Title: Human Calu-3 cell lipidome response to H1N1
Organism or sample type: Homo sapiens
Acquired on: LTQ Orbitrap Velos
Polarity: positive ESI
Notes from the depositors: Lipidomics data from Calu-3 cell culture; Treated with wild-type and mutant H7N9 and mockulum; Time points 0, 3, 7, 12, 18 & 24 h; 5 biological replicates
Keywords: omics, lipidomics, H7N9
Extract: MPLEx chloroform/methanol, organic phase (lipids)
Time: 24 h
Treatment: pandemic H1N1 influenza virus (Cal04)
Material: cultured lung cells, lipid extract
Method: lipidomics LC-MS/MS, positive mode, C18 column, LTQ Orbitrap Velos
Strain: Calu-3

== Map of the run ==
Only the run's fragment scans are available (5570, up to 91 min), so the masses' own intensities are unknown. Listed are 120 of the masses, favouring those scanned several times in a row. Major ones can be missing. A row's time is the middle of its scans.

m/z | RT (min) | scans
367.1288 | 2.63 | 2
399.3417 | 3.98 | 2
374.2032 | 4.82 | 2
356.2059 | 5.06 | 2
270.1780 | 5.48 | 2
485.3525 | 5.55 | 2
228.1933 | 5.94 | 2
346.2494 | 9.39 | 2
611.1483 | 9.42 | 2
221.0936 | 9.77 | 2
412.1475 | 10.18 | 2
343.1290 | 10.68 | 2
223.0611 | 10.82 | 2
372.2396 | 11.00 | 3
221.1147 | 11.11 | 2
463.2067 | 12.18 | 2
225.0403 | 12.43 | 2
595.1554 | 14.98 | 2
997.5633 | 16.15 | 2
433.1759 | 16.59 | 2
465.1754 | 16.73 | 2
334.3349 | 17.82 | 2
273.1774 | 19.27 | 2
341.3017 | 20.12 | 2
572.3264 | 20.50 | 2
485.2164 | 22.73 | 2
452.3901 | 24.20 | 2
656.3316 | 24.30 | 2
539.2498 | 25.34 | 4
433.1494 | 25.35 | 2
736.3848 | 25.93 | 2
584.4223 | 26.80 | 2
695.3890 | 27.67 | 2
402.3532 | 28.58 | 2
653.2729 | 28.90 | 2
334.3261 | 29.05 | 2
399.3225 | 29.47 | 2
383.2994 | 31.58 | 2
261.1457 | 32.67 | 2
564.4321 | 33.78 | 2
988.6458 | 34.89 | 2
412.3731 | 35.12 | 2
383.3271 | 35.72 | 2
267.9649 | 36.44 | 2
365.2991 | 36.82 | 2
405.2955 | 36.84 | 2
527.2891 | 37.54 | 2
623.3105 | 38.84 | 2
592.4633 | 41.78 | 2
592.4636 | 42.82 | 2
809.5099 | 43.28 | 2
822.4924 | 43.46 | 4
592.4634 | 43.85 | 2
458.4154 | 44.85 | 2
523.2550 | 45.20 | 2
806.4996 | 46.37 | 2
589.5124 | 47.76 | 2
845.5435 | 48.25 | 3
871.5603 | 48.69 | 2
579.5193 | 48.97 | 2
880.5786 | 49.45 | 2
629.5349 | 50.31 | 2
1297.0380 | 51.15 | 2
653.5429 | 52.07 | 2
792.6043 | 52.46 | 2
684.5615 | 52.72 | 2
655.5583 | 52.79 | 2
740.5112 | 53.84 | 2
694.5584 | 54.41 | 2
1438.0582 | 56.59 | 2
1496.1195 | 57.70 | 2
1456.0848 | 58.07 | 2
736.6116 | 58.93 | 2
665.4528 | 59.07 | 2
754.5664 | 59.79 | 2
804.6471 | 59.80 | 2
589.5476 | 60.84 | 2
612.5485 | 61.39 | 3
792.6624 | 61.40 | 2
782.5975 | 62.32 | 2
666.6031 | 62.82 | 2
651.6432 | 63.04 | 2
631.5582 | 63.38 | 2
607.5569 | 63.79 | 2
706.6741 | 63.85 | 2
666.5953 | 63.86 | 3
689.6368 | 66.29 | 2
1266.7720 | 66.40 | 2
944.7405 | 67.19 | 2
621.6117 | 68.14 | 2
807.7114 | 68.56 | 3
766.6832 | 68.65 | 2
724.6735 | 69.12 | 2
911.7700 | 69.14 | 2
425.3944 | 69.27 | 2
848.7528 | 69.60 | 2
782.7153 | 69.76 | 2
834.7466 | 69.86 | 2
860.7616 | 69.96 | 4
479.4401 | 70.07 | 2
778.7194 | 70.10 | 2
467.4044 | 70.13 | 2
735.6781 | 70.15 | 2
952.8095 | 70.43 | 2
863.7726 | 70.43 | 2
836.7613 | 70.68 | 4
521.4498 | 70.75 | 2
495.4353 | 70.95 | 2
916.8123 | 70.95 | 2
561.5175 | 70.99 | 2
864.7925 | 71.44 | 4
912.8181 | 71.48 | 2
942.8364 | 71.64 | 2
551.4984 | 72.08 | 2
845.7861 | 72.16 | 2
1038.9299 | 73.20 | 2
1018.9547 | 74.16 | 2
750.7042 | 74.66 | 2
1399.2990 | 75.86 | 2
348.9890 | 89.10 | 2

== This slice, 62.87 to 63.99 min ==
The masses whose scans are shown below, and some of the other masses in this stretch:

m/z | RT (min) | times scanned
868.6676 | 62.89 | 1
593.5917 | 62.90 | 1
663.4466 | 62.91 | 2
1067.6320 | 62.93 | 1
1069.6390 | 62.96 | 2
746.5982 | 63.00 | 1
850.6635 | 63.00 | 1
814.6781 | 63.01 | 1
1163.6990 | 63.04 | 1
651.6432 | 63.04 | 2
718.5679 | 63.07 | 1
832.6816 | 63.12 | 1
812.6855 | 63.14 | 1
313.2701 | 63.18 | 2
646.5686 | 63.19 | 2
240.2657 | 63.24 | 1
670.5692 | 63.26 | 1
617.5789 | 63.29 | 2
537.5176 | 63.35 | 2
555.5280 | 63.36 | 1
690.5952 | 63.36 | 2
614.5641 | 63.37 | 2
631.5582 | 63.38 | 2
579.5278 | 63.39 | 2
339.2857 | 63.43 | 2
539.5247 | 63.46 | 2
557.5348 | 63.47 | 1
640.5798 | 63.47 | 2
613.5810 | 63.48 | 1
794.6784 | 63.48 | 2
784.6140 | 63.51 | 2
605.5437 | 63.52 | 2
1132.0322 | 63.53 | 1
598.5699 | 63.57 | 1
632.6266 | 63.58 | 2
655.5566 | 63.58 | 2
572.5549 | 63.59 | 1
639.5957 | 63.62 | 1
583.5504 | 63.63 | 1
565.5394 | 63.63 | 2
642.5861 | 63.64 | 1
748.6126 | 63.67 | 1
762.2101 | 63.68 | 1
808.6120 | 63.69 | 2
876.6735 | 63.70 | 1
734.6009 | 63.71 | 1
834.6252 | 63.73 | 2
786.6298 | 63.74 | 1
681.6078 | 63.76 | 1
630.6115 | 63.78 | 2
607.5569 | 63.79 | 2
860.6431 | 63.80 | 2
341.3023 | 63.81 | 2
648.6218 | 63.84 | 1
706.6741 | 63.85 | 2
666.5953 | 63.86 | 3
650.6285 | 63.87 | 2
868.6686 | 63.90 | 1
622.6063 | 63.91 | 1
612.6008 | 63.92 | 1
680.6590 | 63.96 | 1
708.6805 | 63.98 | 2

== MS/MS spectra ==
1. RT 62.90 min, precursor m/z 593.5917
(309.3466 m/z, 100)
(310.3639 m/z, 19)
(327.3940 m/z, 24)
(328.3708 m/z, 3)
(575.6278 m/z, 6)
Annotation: The ion is C38H77N2O2+. A better scan would help confirm this. Some main peaks are unassigned, so the spectrum may be mixed.

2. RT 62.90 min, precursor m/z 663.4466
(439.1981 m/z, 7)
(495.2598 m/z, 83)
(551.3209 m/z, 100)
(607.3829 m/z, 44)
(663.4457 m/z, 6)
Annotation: [M+H]+ of C42H63O4P, probably Tris(2,4-di-tert-butylphenyl)phosphate, CC(C)(C)c1ccc(OP(=O)(Oc2ccc(C(C)(C)C)cc2C(C)(C)C)Oc2ccc(C(C)(C)C)cc2C(C)(C)C)c(C(C)(C)C)c1. Class: Organic phosphoric acids and derivatives.
Possible structures for C42H63O4P [M+H]+ (probability): Tris(2,4-di-tert-butylphenyl)phosphate, CC(C)(C)c1ccc(OP(=O)(Oc2ccc(C(C)(C)C)cc2C(C)(C)C)Oc2ccc(C(C)(C)C)cc2C(C)(C)C)c(C(C)(C)C)c1: 80%; tris(3,5-ditert-butylphenyl) phosphate, CC(C)(C)c1cc(OP(=O)(Oc2cc(C(C)(C)C)cc(C(C)(C)C)c2)Oc2cc(C(C)(C)C)cc(C(C)(C)C)c2)cc(C(C)(C)C)c1: 4%; not listed: 16%
Annotated peaks: 663.4457 precursor; 607.3829 C38H56O4P+; 551.3209 C34H48O4P+; 495.2598 C30H40O4P+; 439.1981 C26H32O4P+

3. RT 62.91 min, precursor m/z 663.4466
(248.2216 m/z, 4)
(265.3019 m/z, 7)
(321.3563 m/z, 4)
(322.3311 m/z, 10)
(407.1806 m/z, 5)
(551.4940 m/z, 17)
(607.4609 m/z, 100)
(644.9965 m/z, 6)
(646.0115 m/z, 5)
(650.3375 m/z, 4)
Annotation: The ion is C42H64O4P+. A better scan would help confirm this.

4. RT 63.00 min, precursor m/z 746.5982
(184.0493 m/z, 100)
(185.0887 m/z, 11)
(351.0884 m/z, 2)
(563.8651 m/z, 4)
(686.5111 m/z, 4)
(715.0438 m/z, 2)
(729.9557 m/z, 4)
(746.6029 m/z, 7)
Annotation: C42H85NO7P+; most likely C42H84NO7P as [M+H]+. No structure assigned. Class: Glycerophospholipids.

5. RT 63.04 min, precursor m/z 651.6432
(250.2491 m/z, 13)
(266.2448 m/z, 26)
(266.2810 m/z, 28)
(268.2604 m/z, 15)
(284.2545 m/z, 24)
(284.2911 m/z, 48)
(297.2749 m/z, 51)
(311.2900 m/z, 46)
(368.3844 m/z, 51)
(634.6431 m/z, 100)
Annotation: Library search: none. No confident formula.

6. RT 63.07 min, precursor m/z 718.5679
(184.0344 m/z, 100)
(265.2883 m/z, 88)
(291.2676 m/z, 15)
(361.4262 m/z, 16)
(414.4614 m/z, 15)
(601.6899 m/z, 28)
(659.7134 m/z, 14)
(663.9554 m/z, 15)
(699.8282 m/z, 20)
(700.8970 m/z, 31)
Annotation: Best ion formula, uncertain: C40H81NO7P+.

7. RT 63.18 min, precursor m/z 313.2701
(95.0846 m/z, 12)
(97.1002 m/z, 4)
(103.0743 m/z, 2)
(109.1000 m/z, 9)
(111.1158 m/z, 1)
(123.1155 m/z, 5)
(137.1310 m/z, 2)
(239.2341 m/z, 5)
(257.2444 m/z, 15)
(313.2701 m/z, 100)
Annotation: Probably MG 16:0, C19H38O4, as [M+H-H2O]+.
Annotated peaks: 313.2701 precursor; 257.2444 C16H33O2+; 239.2341 C16H31O+; 137.1310 C10H17+; 123.1155 C9H15+; 111.1158 C8H15+; 109.1000 C8H13+; 103.0743 C5H11O2+; 97.1002 C7H13+; 95.0846 C7H11+

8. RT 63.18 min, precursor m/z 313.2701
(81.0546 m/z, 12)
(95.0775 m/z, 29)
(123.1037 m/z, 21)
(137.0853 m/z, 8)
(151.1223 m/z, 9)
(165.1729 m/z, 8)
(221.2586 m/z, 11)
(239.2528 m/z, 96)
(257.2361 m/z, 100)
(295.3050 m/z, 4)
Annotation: The ion is C19H37O3+. A better scan would help confirm this. Some main peaks are unassigned, so the spectrum may be mixed.

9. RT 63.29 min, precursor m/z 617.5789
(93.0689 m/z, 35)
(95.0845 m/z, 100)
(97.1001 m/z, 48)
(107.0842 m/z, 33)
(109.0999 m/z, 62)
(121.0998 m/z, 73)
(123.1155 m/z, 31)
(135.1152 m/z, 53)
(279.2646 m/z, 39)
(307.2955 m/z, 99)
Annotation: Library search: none. No confident formula. Fragments with one fitting formula: 135.1152 C10H15+, 123.1155 C9H15+, 121.0998 C9H13+, 109.0999 C8H13+, 107.0842 C8H11+, 97.1001 C7H13+, 95.0845 C7H11+, 93.0689 C7H9+.

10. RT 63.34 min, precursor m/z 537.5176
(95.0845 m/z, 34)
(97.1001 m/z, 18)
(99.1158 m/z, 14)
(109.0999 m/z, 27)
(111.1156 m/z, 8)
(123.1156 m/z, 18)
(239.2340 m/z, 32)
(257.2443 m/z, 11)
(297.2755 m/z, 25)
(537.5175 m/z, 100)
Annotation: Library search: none. Tentative formulas, best first: C35H69O3+, score 0.40. Fragments with one fitting formula: 123.1156 C9H15+, 111.1156 C8H15+, 109.0999 C8H13+, 99.1158 C7H15+, 97.1001 C7H13+, 95.0845 C7H11+.

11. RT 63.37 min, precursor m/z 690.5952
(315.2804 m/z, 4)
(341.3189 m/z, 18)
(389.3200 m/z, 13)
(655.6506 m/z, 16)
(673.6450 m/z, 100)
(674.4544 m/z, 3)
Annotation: Reads as inorganic or metal-containing ion.

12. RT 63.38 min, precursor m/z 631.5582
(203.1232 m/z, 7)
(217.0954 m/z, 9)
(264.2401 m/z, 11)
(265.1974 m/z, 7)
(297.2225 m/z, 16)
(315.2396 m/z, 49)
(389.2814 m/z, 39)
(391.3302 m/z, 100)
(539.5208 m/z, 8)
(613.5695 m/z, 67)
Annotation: The ion is C41H75O4+. A better scan would help confirm this. Some main peaks are unassigned, so the spectrum may be mixed.

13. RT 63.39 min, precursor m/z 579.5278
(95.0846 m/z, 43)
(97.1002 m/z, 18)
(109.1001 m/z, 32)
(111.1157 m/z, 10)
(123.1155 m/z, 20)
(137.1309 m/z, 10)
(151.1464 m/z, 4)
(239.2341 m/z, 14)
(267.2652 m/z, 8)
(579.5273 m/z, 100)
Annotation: Best ion formula, uncertain: C37H71O4+.
Annotated peaks: 579.5273 precursor; 267.2652 C18H35O+; 239.2341 C16H31O+; 151.1464 C11H19+; 137.1309 C10H17+; 123.1155 C9H15+; 111.1157 C8H15+; 109.1001 C8H13+; 97.1002 C7H13+; 95.0846 C7H11+

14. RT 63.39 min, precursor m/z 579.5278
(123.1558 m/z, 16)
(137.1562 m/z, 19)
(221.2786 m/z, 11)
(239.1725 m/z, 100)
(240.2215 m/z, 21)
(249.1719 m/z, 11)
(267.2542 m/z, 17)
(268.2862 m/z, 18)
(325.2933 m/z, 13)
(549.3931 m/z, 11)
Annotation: The ion is C37H71O4+. A better scan would help confirm this.

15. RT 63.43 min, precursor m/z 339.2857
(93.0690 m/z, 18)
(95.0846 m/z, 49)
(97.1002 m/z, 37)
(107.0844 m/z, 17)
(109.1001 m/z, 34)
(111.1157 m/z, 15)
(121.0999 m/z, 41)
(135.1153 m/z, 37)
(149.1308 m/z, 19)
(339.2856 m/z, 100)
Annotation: Tentatively the lipid MG 18:1 (C21H40O4, [M+H-H2O]+).
Annotated peaks: 339.2856 precursor; 149.1308 C11H17+; 135.1153 C10H15+; 121.0999 C9H13+; 111.1157 C8H15+; 109.1001 C8H13+; 107.0844 C8H11+; 97.1002 C7H13+; 95.0846 C7H11+; 93.0690 C7H9+

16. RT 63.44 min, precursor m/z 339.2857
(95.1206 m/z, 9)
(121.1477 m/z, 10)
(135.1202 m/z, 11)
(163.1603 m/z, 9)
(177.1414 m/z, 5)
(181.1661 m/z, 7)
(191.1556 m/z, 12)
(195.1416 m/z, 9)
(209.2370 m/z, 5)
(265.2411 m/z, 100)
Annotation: The ion is C21H39O3+. A better scan would help confirm this. Some main peaks are unassigned, so the spectrum may be mixed.

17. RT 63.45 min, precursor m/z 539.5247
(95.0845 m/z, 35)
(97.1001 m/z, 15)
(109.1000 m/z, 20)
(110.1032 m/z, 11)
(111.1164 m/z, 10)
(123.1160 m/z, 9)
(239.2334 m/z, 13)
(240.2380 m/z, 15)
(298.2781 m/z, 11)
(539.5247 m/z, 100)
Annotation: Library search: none. No confident formula. Fragments with one fitting formula: 109.1000 C8H13+, 97.1001 C7H13+, 95.0845 C7H11+.

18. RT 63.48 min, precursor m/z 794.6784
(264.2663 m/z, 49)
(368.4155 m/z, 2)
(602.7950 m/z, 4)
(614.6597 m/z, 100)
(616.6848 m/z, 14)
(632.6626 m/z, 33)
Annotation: The ion is C48H92NO7+.

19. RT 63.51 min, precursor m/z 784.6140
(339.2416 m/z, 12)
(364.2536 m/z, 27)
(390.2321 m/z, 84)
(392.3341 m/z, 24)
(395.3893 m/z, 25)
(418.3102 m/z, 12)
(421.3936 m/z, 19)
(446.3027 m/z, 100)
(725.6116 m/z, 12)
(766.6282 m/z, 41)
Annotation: Best ion formula, uncertain: C45H87NO7P+.

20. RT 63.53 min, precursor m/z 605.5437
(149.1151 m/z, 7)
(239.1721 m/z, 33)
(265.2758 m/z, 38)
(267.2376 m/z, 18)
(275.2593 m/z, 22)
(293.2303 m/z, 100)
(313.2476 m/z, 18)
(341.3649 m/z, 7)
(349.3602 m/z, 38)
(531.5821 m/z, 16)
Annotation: The ion is C39H73O4+. A better scan would help confirm this.

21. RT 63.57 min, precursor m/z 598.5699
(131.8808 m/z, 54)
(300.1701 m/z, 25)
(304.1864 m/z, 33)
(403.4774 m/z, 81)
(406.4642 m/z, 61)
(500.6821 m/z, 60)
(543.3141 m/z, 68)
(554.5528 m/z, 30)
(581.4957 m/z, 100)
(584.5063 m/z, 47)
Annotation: Best ion formula, uncertain: C37H76NO4+. A better scan would help confirm this.

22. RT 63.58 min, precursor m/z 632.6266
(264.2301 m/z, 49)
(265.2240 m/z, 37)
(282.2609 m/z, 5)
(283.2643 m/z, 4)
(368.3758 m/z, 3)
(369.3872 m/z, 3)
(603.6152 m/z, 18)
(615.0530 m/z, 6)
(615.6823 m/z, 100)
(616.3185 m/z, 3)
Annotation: The ion is C42H82NO2+. A better scan would help confirm this. Some main peaks are unassigned, so the spectrum may be mixed.

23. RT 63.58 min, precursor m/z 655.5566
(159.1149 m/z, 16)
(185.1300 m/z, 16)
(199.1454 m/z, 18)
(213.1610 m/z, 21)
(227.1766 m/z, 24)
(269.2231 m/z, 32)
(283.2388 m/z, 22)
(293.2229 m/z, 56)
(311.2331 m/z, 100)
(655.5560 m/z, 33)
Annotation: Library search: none. No confident formula. Fragments with one fitting formula: 159.1149 C12H15+.

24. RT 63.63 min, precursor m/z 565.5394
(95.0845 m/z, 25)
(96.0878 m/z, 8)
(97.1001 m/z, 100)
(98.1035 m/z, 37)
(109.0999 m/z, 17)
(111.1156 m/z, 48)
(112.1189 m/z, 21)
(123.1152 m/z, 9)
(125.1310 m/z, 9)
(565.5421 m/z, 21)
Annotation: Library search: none. No confident formula. Fragments with one fitting formula: 125.1310 C9H17+, 123.1152 C9H15+, 111.1156 C8H15+, 109.0999 C8H13+, 97.1001 C7H13+, 95.0845 C7H11+.

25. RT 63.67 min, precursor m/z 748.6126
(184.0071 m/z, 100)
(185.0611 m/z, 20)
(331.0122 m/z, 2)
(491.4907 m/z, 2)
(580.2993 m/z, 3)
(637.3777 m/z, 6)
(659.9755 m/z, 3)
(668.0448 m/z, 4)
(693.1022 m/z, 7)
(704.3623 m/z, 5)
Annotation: Best ion formula, uncertain: C42H87NO7P+. A better scan would help confirm this.

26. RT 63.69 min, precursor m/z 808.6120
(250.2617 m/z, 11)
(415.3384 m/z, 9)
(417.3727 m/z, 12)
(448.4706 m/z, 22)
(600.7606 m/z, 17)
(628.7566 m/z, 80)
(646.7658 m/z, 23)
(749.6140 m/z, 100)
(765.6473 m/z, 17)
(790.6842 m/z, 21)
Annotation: The ion is C47H87NO7P+. A better scan would help confirm this.

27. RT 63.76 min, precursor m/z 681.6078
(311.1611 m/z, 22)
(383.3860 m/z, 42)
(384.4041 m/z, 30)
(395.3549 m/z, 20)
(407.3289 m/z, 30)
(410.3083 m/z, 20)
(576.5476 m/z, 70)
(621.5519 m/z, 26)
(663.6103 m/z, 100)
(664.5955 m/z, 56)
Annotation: Best ion formula, uncertain: C44H82NaO3+. Another ion of the same compound would help confirm this.

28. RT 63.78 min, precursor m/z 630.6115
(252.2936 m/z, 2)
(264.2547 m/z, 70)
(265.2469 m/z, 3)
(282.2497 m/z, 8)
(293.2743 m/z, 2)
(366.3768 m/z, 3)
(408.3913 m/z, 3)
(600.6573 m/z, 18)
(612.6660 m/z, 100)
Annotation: The ion is C42H80NO2+. A better scan would help confirm this. Some main peaks are unassigned, so the spectrum may be mixed.

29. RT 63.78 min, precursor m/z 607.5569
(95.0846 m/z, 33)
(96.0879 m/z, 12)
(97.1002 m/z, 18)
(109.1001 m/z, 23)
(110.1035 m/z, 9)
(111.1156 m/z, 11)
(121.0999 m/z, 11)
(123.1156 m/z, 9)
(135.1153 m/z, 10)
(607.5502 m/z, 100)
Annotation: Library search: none. No confident formula. Fragments with one fitting formula: 135.1153 C10H15+, 123.1156 C9H15+, 121.0999 C9H13+, 111.1156 C8H15+, 109.1001 C8H13+, 97.1002 C7H13+, 95.0846 C7H11+.

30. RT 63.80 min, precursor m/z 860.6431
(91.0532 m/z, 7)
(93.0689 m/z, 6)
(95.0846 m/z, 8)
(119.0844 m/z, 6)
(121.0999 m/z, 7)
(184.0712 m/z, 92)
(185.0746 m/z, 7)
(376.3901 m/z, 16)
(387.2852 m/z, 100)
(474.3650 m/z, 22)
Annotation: The ion is C51H91NO7P+. Class: Glycerophospholipids.
Annotated peaks: 474.3650 C26H53NO4P+; 387.2852 C25H39O3+; 376.3901 C26H50N+; 184.0712 C5H15NO4P+; 121.0999 C9H13+; 119.0844 C9H11+; 95.0846 C7H11+; 93.0689 C7H9+; 91.0532 C7H7+

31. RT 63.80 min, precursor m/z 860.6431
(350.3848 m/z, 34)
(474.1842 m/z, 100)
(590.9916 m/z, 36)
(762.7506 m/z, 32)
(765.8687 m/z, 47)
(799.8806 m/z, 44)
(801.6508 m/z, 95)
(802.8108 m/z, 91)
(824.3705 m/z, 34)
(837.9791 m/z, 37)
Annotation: The ion is C51H91NO7P+. A better scan would help confirm this.

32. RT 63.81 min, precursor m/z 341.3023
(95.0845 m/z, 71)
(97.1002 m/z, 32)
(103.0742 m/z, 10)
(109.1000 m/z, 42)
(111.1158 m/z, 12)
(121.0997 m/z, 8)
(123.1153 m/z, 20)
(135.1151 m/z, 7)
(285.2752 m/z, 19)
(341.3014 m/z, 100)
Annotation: Probably MG 18:0, C21H42O4, as [M+H-H2O]+.
Annotated peaks: 341.3014 precursor; 285.2752 C18H37O2+; 135.1151 C10H15+; 123.1153 C9H15+; 121.0997 C9H13+; 111.1158 C8H15+; 109.1000 C8H13+; 103.0742 C5H11O2+; 97.1002 C7H13+; 95.0845 C7H11+

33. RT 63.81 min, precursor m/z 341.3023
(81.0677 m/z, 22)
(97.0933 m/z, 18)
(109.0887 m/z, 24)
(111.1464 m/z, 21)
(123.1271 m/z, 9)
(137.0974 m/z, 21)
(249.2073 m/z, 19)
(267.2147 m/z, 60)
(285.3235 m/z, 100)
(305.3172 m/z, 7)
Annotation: The ion is C21H41O3+. A better scan would help confirm this. Some main peaks are unassigned, so the spectrum may be mixed.

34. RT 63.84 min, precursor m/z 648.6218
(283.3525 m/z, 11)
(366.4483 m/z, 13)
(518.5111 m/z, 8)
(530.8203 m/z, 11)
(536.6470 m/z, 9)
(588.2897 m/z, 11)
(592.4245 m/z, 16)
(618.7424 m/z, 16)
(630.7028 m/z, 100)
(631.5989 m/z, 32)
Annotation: The ion is C42H82NO3+. A better scan would help confirm this.

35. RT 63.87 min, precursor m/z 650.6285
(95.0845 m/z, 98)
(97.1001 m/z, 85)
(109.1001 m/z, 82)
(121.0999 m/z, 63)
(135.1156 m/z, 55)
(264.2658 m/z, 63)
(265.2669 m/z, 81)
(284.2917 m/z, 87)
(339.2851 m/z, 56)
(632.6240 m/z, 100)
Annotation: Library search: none. No confident formula. Fragments with one fitting formula: 135.1156 C10H15+, 121.0999 C9H13+, 109.1001 C8H13+, 97.1001 C7H13+, 95.0845 C7H11+.

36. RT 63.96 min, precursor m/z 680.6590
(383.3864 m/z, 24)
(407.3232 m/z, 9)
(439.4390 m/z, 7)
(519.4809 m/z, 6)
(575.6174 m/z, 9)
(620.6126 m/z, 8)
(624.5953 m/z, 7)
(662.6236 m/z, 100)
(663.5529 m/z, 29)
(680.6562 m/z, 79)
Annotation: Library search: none. Tentative formulas, best first: C42H86N3O3+, score 0.10.

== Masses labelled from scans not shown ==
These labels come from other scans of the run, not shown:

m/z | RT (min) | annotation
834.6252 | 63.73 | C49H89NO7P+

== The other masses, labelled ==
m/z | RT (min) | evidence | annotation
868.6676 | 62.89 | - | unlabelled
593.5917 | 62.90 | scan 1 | probably C38H77N2O2+ (the spectrum may be mixed)
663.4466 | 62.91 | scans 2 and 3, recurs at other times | likely Tris(2,4-di-tert-butylphenyl)phosphate, C42H63O4P [M+H]+, usually a lab contaminant (perhaps background, or a peak's tail)
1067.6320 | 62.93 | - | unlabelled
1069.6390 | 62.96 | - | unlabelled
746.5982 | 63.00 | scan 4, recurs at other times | probably C42H84NO7P [M+H]+ (perhaps background, or a peak's tail)
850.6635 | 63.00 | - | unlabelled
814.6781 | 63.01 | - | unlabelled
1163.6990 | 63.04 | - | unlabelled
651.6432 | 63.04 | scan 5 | unlabelled
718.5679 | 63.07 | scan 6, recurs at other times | tentatively C40H81NO7P+ (perhaps background, or a peak's tail)
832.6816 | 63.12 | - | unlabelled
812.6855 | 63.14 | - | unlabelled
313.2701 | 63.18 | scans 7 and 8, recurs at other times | likely MG 16:0, C19H38O4 [M+H-H2O]+ (perhaps background, or a peak's tail)
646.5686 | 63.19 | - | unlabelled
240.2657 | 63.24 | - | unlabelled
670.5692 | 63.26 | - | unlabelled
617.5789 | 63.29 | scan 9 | unlabelled
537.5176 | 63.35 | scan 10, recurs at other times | unlabelled (perhaps background, or a peak's tail)
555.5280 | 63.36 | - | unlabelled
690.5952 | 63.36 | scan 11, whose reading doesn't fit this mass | unlabelled
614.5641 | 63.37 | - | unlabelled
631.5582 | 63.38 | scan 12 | probably C41H75O4+ (the spectrum may be mixed)
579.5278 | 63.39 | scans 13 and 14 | tentatively C37H71O4+
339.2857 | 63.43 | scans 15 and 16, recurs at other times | tentatively MG 18:1, C21H40O4 [M+H-H2O]+ (perhaps background, or a peak's tail)
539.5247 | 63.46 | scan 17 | unlabelled
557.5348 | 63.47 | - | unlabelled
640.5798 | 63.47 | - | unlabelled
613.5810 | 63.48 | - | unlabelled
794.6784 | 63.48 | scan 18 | probably C48H92NO7+
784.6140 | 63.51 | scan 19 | tentatively C45H87NO7P+
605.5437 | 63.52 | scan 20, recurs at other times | probably C39H73O4+ (perhaps background, or a peak's tail)
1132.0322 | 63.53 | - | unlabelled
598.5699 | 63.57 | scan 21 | tentatively C37H76NO4+
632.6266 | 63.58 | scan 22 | probably C42H82NO2+ (the spectrum may be mixed)
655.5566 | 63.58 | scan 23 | unlabelled
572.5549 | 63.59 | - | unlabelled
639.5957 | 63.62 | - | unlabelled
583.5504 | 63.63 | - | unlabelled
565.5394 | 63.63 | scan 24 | unlabelled
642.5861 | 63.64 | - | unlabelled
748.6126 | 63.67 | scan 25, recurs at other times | tentatively C42H87NO7P+ (perhaps background, or a peak's tail)
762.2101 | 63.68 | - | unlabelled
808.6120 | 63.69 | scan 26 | probably C47H87NO7P+
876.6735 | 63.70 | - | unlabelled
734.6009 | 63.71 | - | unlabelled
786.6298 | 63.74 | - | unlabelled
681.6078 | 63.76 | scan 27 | tentatively C44H82NaO3+
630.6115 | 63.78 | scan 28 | probably C42H80NO2+ (the spectrum may be mixed)
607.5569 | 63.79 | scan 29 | unlabelled
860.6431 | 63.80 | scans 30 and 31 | C51H91NO7P+
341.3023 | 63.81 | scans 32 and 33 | likely MG 18:0, C21H42O4 [M+H-H2O]+
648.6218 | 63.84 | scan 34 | probably C42H82NO3+
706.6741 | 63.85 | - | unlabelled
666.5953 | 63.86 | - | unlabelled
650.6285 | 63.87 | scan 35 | unlabelled
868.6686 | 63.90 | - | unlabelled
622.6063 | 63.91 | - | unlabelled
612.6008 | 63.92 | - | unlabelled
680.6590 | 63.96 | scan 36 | unlabelled
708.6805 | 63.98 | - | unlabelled